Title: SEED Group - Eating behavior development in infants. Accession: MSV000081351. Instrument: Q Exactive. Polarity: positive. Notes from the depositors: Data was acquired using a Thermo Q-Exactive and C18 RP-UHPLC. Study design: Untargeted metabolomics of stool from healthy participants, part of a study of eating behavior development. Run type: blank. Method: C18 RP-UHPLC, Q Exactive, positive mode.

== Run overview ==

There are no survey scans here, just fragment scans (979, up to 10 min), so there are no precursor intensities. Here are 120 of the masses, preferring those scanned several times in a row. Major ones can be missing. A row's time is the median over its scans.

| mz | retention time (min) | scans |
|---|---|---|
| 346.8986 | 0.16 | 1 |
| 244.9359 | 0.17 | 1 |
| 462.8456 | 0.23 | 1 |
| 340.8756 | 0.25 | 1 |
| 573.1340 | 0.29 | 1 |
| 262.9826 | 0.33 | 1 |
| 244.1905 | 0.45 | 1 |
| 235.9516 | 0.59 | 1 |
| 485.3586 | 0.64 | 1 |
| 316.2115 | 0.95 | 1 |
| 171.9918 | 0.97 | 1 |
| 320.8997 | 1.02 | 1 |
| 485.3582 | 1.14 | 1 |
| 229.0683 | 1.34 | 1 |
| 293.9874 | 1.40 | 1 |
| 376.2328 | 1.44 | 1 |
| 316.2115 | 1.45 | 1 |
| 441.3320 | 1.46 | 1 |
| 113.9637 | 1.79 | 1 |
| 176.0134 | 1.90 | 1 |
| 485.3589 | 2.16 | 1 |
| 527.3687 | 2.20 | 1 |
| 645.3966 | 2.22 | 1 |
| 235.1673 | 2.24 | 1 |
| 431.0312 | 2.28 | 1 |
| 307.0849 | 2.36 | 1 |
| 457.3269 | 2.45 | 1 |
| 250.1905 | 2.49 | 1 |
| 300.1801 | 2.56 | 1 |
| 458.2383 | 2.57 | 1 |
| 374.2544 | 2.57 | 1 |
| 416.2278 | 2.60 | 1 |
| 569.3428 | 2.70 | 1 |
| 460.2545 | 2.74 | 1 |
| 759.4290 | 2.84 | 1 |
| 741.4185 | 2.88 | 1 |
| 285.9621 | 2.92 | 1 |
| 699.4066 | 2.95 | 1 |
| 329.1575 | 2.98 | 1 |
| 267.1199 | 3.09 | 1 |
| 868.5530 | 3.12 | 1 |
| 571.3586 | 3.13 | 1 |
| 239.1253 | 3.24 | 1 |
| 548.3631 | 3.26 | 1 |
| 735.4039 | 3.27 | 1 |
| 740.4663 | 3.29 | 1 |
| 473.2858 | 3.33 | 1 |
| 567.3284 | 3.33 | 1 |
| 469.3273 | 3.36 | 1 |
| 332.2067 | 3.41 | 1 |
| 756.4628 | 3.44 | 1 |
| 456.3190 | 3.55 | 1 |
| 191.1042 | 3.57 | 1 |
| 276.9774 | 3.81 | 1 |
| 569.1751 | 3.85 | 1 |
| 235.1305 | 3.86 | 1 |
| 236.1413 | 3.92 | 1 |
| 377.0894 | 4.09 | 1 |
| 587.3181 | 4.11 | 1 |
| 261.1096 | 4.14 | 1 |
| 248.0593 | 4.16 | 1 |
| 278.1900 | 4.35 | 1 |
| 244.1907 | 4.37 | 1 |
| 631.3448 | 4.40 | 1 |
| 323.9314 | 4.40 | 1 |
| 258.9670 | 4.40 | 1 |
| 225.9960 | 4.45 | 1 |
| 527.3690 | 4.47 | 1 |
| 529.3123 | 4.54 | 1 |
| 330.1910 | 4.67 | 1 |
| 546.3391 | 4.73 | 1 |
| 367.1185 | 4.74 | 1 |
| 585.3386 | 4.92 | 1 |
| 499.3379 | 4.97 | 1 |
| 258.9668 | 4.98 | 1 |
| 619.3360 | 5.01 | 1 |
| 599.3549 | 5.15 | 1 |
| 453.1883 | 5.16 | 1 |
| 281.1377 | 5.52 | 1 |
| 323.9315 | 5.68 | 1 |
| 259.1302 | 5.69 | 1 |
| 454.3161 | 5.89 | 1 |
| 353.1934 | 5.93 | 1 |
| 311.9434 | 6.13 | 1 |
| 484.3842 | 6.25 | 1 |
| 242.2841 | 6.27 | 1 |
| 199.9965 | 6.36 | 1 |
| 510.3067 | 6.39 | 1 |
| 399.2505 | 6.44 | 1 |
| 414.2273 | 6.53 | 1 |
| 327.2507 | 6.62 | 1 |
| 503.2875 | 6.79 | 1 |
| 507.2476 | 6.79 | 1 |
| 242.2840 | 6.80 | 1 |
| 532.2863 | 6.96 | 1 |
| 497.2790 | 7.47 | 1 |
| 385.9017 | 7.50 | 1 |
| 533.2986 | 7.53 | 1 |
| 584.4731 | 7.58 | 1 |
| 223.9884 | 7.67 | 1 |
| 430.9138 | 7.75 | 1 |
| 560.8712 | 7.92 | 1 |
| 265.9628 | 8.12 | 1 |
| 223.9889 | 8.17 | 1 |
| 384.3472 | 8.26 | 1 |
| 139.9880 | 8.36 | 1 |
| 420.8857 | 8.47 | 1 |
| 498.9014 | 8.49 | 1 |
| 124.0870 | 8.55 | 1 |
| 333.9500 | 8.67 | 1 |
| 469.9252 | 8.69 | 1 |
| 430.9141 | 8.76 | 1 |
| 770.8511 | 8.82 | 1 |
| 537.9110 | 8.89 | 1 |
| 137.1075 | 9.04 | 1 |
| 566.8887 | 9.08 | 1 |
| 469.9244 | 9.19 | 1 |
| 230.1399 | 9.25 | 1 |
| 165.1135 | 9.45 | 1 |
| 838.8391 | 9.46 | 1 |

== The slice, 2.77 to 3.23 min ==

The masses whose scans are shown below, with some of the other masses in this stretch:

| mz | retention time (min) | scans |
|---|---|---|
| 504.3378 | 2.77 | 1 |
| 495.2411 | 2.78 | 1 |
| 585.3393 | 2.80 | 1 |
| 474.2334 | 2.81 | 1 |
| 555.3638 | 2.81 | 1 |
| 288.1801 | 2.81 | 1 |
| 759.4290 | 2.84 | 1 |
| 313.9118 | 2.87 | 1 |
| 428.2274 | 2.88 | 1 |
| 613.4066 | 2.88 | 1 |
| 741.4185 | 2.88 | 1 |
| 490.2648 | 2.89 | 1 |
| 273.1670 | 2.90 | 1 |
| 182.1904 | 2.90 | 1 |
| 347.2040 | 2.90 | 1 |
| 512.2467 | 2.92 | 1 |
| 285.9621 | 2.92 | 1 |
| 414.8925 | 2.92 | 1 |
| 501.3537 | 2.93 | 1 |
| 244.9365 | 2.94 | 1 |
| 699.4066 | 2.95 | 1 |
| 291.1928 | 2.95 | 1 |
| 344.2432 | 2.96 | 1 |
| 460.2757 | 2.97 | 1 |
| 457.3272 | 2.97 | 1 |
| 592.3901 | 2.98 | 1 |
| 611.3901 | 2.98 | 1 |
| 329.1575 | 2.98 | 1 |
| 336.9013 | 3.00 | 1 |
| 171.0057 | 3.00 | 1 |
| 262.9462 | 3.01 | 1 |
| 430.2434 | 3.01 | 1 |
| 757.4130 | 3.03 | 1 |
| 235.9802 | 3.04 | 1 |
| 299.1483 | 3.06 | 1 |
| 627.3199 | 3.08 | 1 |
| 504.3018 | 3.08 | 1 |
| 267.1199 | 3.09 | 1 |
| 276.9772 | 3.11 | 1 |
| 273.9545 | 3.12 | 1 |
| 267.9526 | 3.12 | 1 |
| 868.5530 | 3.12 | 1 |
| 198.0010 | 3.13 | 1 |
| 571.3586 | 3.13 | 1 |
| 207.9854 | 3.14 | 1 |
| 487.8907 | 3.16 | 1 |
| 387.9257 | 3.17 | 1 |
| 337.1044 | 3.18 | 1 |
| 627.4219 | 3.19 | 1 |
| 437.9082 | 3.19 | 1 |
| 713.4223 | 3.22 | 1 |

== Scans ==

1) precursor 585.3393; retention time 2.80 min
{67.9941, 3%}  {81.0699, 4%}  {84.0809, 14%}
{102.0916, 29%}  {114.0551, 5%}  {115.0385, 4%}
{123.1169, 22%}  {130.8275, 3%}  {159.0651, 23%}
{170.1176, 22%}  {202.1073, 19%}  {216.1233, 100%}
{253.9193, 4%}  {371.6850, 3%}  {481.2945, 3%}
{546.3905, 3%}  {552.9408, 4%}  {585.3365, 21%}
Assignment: Tentative composition C29H49N2O10+.
Fragment ions:
- 585.3365: C29H49N2O10+ precursor
- 216.1233: C10H18NO4+
- 202.1073: C9H16NO4+
- 170.1176: C9H16NO2+
- 159.0651: C7H11O4+
- 123.1169: C9H15+
- 114.0551: C5H8NO2+
- 102.0916: C5H12NO+
- 84.0809: C5H10N+
- 81.0699: C6H9+

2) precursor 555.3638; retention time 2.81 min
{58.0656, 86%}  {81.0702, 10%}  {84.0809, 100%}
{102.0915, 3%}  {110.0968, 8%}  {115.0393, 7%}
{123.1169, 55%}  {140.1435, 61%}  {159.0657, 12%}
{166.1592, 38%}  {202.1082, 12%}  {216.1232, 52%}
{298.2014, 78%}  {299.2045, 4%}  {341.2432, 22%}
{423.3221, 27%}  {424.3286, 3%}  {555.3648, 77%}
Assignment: Likely formula C29H50N2O8 ([M+H]+, ion C29H51N2O8+).
Fragment ions:
- 555.3648: C29H51N2O8+ precursor
- 423.3221: C24H43N2O4+
- 341.2432: C18H33N2O4+
- 298.2014: C16H28NO4+
- 216.1232: C10H18NO4+
- 202.1082: C9H16NO4+
- 166.1592: C11H20N+
- 159.0657: C7H11O4+
- 140.1435: C9H18N+
- 123.1169: C9H15+
- 115.0393: C5H7O3+
- 110.0968: C7H12N+
- 84.0809: C5H10N+
- 81.0702: C6H9+
- 58.0656: C3H8N+

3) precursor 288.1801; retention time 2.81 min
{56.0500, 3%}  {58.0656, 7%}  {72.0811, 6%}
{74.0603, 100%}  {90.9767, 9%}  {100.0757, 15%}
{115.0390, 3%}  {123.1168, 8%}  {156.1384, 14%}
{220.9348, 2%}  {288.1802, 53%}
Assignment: Likely formula C14H25NO5 ([M+H]+, ion C14H26NO5+).
Fragment ions:
- 288.1802: C14H26NO5+ precursor
- 156.1384: C9H18NO+
- 123.1168: C9H15+
- 100.0757: C5H10NO+
- 74.0603: C3H8NO+
- 72.0811: C4H10N+
- 58.0656: C3H8N+
Candidates for C14H25NO5 [M+H]+, with the chance of each:
- COC(=O)CCC(=O)OC1CC(C)(C)N(O)C(C)(C)C1 16%
- CC1(C)CC(OC(=O)CCCC(=O)O)CC(C)(C)N1O (in silico) 11%
- CC(CC(=O)O)C(=O)OC1CC(C)(C)N(O)C(C)(C)C1 4%
- other 69%

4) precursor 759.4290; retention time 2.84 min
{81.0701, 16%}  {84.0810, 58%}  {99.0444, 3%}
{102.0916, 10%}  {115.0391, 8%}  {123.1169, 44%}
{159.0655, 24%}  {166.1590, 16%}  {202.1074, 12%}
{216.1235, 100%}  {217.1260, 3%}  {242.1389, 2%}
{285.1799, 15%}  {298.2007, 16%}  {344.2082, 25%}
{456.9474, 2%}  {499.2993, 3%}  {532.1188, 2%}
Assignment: Low-mass fragments fit 166.1590 C11H20N+, 123.1169 C9H15+, 115.0391 C5H7O3+, 102.0916 C5H12NO+, 84.0810 C5H10N+, 81.0701 C6H9+. Often a marker: 84.0810 (lysine or pipecolate immonium); isomers are possible.

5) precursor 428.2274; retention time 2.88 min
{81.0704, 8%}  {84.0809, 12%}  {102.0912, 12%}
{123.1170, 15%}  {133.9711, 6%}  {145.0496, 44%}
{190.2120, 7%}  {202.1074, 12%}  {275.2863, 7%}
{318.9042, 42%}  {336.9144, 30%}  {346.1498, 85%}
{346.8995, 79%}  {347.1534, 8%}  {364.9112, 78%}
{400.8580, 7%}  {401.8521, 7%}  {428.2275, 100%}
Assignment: Low-mass fragments fit 123.1170 C9H15+, 84.0809 C5H10N+, 81.0704 C6H9+.

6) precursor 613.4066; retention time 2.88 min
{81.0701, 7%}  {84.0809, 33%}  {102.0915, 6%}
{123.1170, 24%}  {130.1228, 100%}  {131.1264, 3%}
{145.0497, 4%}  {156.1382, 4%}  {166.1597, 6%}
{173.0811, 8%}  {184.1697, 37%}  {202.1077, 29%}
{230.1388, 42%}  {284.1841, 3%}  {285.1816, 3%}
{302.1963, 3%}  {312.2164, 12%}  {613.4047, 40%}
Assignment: Formula candidates: C32H57N2O9+ 0.12. Low-mass fragments fit 166.1597 C11H20N+, 130.1228 C7H16NO+, 123.1170 C9H15+, 102.0915 C5H12NO+, 84.0809 C5H10N+, 81.0701 C6H9+. Often a marker: 84.0809 (lysine or pipecolate immonium); isomers are possible.

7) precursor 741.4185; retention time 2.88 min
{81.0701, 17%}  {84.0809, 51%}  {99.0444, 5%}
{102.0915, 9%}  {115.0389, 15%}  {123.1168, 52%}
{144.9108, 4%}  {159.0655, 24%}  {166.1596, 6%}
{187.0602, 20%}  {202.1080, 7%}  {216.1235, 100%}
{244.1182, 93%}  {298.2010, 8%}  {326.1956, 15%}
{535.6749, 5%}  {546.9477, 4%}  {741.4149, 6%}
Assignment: Low-mass fragments fit 166.1596 C11H20N+, 123.1168 C9H15+, 115.0389 C5H7O3+, 102.0915 C5H12NO+, 84.0809 C5H10N+, 81.0701 C6H9+. Often a marker: 84.0809 (lysine or pipecolate immonium); isomers are possible.

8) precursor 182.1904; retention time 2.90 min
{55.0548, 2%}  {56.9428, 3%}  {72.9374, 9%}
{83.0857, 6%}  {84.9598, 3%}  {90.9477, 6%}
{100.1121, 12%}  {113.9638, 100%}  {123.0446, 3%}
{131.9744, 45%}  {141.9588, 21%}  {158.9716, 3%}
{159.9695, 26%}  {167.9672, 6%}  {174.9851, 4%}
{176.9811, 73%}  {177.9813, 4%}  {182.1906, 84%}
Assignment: Tentative composition C12H24N+. Much of the strong signal is not assigned to this ion.

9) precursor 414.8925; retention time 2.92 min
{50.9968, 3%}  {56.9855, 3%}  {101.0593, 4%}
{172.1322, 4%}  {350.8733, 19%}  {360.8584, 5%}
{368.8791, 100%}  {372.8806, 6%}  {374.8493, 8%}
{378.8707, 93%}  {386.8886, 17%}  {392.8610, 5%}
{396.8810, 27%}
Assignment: Reads as inorganic or metal-containing ion.

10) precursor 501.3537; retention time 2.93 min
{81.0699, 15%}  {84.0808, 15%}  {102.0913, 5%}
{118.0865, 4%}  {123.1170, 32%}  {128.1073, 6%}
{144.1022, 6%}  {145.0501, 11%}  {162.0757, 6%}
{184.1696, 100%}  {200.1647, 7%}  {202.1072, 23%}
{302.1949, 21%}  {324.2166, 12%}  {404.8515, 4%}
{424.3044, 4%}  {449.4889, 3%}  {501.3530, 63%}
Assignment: Formula candidates: C26H49N2O7+ 0.16. Low-mass fragments fit 144.1022 C7H14NO2+, 128.1073 C7H14NO+, 123.1170 C9H15+, 84.0808 C5H10N+, 81.0699 C6H9+. Often a marker: 84.0808 (lysine or pipecolate immonium); isomers are possible.

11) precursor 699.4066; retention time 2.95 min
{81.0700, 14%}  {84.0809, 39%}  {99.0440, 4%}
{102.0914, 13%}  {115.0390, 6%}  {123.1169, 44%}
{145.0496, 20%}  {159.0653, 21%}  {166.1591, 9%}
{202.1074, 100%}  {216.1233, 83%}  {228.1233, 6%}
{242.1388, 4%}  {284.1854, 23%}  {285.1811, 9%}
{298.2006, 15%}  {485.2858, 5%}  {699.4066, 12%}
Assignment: Tentative composition C36H55N6O8+. This ion alone may not settle the call.
Fragment ions:
- 699.4066: C36H55N6O8+ precursor
- 298.2006: C16H28NO4+
- 284.1854: C15H26NO4+
- 242.1388: C12H20NO4+
- 216.1233: C10H18NO4+
- 202.1074: C9H16NO4+
- 166.1591: C11H20N+
- 159.0653: C7H11O4+
- 145.0496: C6H9O4+
- 123.1169: C9H15+
- 115.0390: C5H7O3+
- 102.0914: C5H12NO+
- 99.0440: C5H7O2+
- 84.0809: C5H10N+
- 81.0700: C6H9+

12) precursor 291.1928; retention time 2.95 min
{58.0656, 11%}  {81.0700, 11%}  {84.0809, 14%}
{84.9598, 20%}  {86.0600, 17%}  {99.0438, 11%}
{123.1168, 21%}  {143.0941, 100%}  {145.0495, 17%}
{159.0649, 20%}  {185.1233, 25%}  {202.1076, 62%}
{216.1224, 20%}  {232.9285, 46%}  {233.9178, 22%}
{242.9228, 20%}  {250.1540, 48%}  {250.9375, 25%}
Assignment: Low-mass fragments fit 123.1168 C9H15+, 86.0600 C4H8NO+, 84.0809 C5H10N+, 81.0700 C6H9+, 58.0656 C3H8N+.

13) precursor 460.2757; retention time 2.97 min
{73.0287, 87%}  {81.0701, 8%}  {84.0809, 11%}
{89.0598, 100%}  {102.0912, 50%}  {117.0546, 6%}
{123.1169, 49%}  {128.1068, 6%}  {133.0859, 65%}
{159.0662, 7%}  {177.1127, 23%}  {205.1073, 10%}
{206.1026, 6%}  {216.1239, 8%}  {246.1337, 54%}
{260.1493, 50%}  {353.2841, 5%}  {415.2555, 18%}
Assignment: The ion is C19H42NO11+.
Fragment ions:
- 415.2555: C18H39O10+ (loss of CH3NO)
- 246.1337: C11H20NO5+
- 216.1239: C10H18NO4+
- 206.1026: C8H16NO5+
- 205.1073: C9H17O5+
- 177.1127: C8H17O4+
- 159.0662: C7H11O4+
- 133.0859: C6H13O3+
- 123.1169: C9H15+
- 117.0546: C5H9O3+
- 89.0598: C4H9O2+
- 81.0701: C6H9+
- 73.0287: C3H5O2+

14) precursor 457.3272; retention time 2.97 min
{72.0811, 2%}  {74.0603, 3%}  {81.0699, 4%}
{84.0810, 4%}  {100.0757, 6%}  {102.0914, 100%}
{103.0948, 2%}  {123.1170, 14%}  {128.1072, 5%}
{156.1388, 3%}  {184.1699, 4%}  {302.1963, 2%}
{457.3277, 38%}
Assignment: Tentative composition C24H45N2O6+.
Fragment ions:
- 457.3277: C24H45N2O6+ precursor
- 128.1072: C7H14NO+
- 123.1170: C9H15+
- 102.0914: C5H12NO+
- 100.0757: C5H10NO+

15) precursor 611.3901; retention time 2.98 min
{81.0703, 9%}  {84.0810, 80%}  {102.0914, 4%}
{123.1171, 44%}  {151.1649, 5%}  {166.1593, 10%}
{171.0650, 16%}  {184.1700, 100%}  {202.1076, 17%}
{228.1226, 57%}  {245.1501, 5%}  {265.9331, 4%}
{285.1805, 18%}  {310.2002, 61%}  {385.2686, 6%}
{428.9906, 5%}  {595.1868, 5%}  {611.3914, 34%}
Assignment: Formula candidates: C32H55N2O9+ 0.28. Low-mass fragments fit 166.1593 C11H20N+, 123.1171 C9H15+, 84.0810 C5H10N+, 81.0703 C6H9+. Often a marker: 84.0810 (lysine or pipecolate immonium); isomers are possible.

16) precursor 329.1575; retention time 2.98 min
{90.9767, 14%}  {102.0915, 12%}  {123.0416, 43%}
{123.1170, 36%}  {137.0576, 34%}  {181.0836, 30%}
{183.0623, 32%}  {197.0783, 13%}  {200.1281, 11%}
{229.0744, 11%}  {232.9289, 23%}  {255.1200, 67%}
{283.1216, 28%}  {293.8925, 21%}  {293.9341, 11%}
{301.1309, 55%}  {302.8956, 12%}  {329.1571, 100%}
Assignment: Low-mass fragments fit 123.1170 C9H15+, 102.0915 C5H12NO+.

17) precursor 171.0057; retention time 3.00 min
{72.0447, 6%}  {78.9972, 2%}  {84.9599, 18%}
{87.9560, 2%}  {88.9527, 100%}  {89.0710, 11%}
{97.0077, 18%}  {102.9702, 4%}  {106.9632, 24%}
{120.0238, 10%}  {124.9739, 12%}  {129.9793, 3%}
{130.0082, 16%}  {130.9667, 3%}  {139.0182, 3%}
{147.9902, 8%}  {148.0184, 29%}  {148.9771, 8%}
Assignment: Tentative composition C8H4NaO3+. This ion alone may not settle the call. Much of the strong signal is not assigned to this ion.

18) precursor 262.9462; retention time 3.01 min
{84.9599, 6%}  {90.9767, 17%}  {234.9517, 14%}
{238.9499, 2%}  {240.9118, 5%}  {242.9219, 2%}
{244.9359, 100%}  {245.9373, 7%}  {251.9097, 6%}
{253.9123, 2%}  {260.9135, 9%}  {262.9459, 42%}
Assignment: Reads as inorganic or metal-containing ion.

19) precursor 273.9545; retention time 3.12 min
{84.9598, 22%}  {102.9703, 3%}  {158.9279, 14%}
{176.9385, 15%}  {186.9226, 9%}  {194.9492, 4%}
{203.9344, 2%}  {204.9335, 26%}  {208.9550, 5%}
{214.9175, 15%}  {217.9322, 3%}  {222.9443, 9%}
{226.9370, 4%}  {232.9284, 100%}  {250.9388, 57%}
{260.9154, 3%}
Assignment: Reads as inorganic or metal-containing ion.

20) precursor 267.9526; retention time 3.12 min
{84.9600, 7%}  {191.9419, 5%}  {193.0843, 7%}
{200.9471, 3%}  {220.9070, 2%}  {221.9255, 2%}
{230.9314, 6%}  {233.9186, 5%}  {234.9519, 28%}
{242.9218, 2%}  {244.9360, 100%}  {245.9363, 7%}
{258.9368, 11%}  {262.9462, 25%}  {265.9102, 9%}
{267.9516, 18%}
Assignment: Reads as inorganic or metal-containing ion.

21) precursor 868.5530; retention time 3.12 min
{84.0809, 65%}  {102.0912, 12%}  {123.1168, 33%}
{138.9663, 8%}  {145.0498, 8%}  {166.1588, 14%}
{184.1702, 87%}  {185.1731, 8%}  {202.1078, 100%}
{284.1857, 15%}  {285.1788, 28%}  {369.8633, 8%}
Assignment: Low-mass fragments fit 166.1588 C11H20N+, 123.1168 C9H15+, 84.0809 C5H10N+. Often a marker: 84.0809 (lysine or pipecolate immonium); isomers are possible.

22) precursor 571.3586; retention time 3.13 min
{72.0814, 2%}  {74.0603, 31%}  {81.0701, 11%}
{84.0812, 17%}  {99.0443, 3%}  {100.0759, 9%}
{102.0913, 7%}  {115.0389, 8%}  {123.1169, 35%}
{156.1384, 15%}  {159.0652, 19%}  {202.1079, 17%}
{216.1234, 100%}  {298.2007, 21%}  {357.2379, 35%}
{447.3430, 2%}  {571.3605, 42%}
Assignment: Formula candidates: C29H51N2O9+ 0.44. Low-mass fragments fit 156.1384 C9H18NO+, 123.1169 C9H15+, 115.0389 C5H7O3+, 100.0759 C5H10NO+, 84.0812 C5H10N+, 81.0701 C6H9+, 74.0603 C3H8NO+. Often a marker: 84.0812 (lysine or pipecolate immonium); isomers are possible.

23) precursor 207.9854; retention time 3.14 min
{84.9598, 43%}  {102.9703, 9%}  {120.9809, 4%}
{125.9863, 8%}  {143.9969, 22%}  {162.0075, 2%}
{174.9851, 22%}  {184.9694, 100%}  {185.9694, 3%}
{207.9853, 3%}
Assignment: Reads as inorganic or metal-containing ion.

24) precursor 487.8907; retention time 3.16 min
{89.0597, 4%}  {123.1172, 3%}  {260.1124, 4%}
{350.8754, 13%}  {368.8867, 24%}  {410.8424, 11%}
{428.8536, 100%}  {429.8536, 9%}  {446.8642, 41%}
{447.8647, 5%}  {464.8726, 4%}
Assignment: Reads as inorganic or metal-containing ion.

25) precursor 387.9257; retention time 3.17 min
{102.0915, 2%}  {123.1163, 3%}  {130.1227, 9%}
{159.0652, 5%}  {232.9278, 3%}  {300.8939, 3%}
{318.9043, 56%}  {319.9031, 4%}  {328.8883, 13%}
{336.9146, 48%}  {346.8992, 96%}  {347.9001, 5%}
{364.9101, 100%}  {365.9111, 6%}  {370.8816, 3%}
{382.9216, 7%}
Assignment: Reads as inorganic or metal-containing ion.

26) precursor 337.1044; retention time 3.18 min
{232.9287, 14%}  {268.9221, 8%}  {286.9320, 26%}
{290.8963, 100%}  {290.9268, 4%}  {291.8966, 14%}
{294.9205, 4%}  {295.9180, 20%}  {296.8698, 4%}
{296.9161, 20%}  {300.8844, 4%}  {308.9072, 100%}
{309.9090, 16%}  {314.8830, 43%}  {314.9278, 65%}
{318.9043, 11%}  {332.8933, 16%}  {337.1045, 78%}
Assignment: The ion is C18H18NaO5+. This ion alone may not settle the call. Much of the strong signal is not assigned to this ion.

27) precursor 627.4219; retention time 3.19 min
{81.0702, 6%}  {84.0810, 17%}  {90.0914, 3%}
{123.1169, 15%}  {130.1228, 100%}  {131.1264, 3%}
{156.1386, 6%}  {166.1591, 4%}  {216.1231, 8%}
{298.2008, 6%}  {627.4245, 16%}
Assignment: Tentative composition C33H59N2O9+.
Fragment ions:
- 627.4245: C33H59N2O9+ precursor
- 298.2008: C16H28NO4+
- 216.1231: C10H18NO4+
- 156.1386: C9H18NO+
- 130.1228: C7H16NO+
- 123.1169: C9H15+
- 84.0810: C5H10N+
- 81.0702: C6H9+

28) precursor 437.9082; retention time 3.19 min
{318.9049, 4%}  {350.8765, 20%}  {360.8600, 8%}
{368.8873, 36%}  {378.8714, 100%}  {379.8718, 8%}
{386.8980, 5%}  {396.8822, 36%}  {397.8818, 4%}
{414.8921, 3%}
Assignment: Reads as inorganic or metal-containing ion.

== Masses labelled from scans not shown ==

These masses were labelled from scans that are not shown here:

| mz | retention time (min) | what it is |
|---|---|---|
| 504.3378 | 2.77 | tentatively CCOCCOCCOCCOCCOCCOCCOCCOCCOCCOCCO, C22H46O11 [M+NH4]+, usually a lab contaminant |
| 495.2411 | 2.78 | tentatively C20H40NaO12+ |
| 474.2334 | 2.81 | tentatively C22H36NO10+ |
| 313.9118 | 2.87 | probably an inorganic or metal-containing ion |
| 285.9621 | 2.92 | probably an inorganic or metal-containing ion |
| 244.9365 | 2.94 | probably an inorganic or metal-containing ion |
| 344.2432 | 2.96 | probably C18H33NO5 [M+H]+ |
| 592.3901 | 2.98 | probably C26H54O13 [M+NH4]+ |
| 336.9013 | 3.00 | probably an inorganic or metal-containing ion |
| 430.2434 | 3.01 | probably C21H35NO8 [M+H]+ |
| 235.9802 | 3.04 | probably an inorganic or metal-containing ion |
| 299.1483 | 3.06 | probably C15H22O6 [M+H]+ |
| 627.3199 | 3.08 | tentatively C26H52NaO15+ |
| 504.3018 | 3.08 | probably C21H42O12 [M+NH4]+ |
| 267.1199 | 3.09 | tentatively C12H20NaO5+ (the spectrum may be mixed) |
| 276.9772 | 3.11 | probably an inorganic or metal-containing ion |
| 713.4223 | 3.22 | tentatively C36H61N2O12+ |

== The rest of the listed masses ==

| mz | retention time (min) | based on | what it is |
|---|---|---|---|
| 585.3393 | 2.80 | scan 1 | tentatively C29H49N2O10+ |
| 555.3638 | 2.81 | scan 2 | probably C29H50N2O8 [M+H]+ |
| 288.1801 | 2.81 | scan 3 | probably C14H25NO5 [M+H]+ |
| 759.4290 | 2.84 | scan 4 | no label |
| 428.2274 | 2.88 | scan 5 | no label |
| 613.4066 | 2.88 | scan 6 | no label |
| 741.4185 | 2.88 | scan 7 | no label |
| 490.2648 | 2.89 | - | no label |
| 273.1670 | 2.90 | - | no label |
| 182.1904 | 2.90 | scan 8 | tentatively C12H24N+ (the spectrum may be mixed) |
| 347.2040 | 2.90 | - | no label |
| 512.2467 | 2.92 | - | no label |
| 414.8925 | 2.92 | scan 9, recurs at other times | probably an inorganic or metal-containing ion (perhaps background, or a peak's tail) |
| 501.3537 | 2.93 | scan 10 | no label |
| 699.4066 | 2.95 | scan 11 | tentatively C36H55N6O8+ |
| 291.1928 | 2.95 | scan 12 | no label |
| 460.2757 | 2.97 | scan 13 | C19H42NO11+ |
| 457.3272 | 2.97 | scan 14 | tentatively C24H45N2O6+ |
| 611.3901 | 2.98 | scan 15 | no label |
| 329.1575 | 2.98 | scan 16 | no label |
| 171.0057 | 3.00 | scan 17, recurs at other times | tentatively C8H4NaO3+ (the spectrum may be mixed) (perhaps background, or a peak's tail) |
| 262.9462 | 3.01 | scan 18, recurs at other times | probably an inorganic or metal-containing ion (perhaps background, or a peak's tail) |
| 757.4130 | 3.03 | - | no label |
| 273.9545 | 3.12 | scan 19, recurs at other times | probably an inorganic or metal-containing ion (perhaps background, or a peak's tail) |
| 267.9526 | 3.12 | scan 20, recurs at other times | probably an inorganic or metal-containing ion (perhaps background, or a peak's tail) |
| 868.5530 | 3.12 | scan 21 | no label |
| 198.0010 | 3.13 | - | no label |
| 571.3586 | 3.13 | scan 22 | no label |
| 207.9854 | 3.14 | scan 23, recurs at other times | probably an inorganic or metal-containing ion (perhaps background, or a peak's tail) |
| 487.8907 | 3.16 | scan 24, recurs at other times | probably an inorganic or metal-containing ion (perhaps background, or a peak's tail) |
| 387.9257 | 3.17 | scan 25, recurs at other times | probably an inorganic or metal-containing ion (perhaps background, or a peak's tail) |
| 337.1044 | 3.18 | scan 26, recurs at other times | probably C18H18NaO5+ (the spectrum may be mixed) (perhaps background, or a peak's tail) |
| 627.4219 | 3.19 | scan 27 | tentatively C33H59N2O9+ |
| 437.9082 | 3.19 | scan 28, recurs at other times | probably an inorganic or metal-containing ion (perhaps background, or a peak's tail) |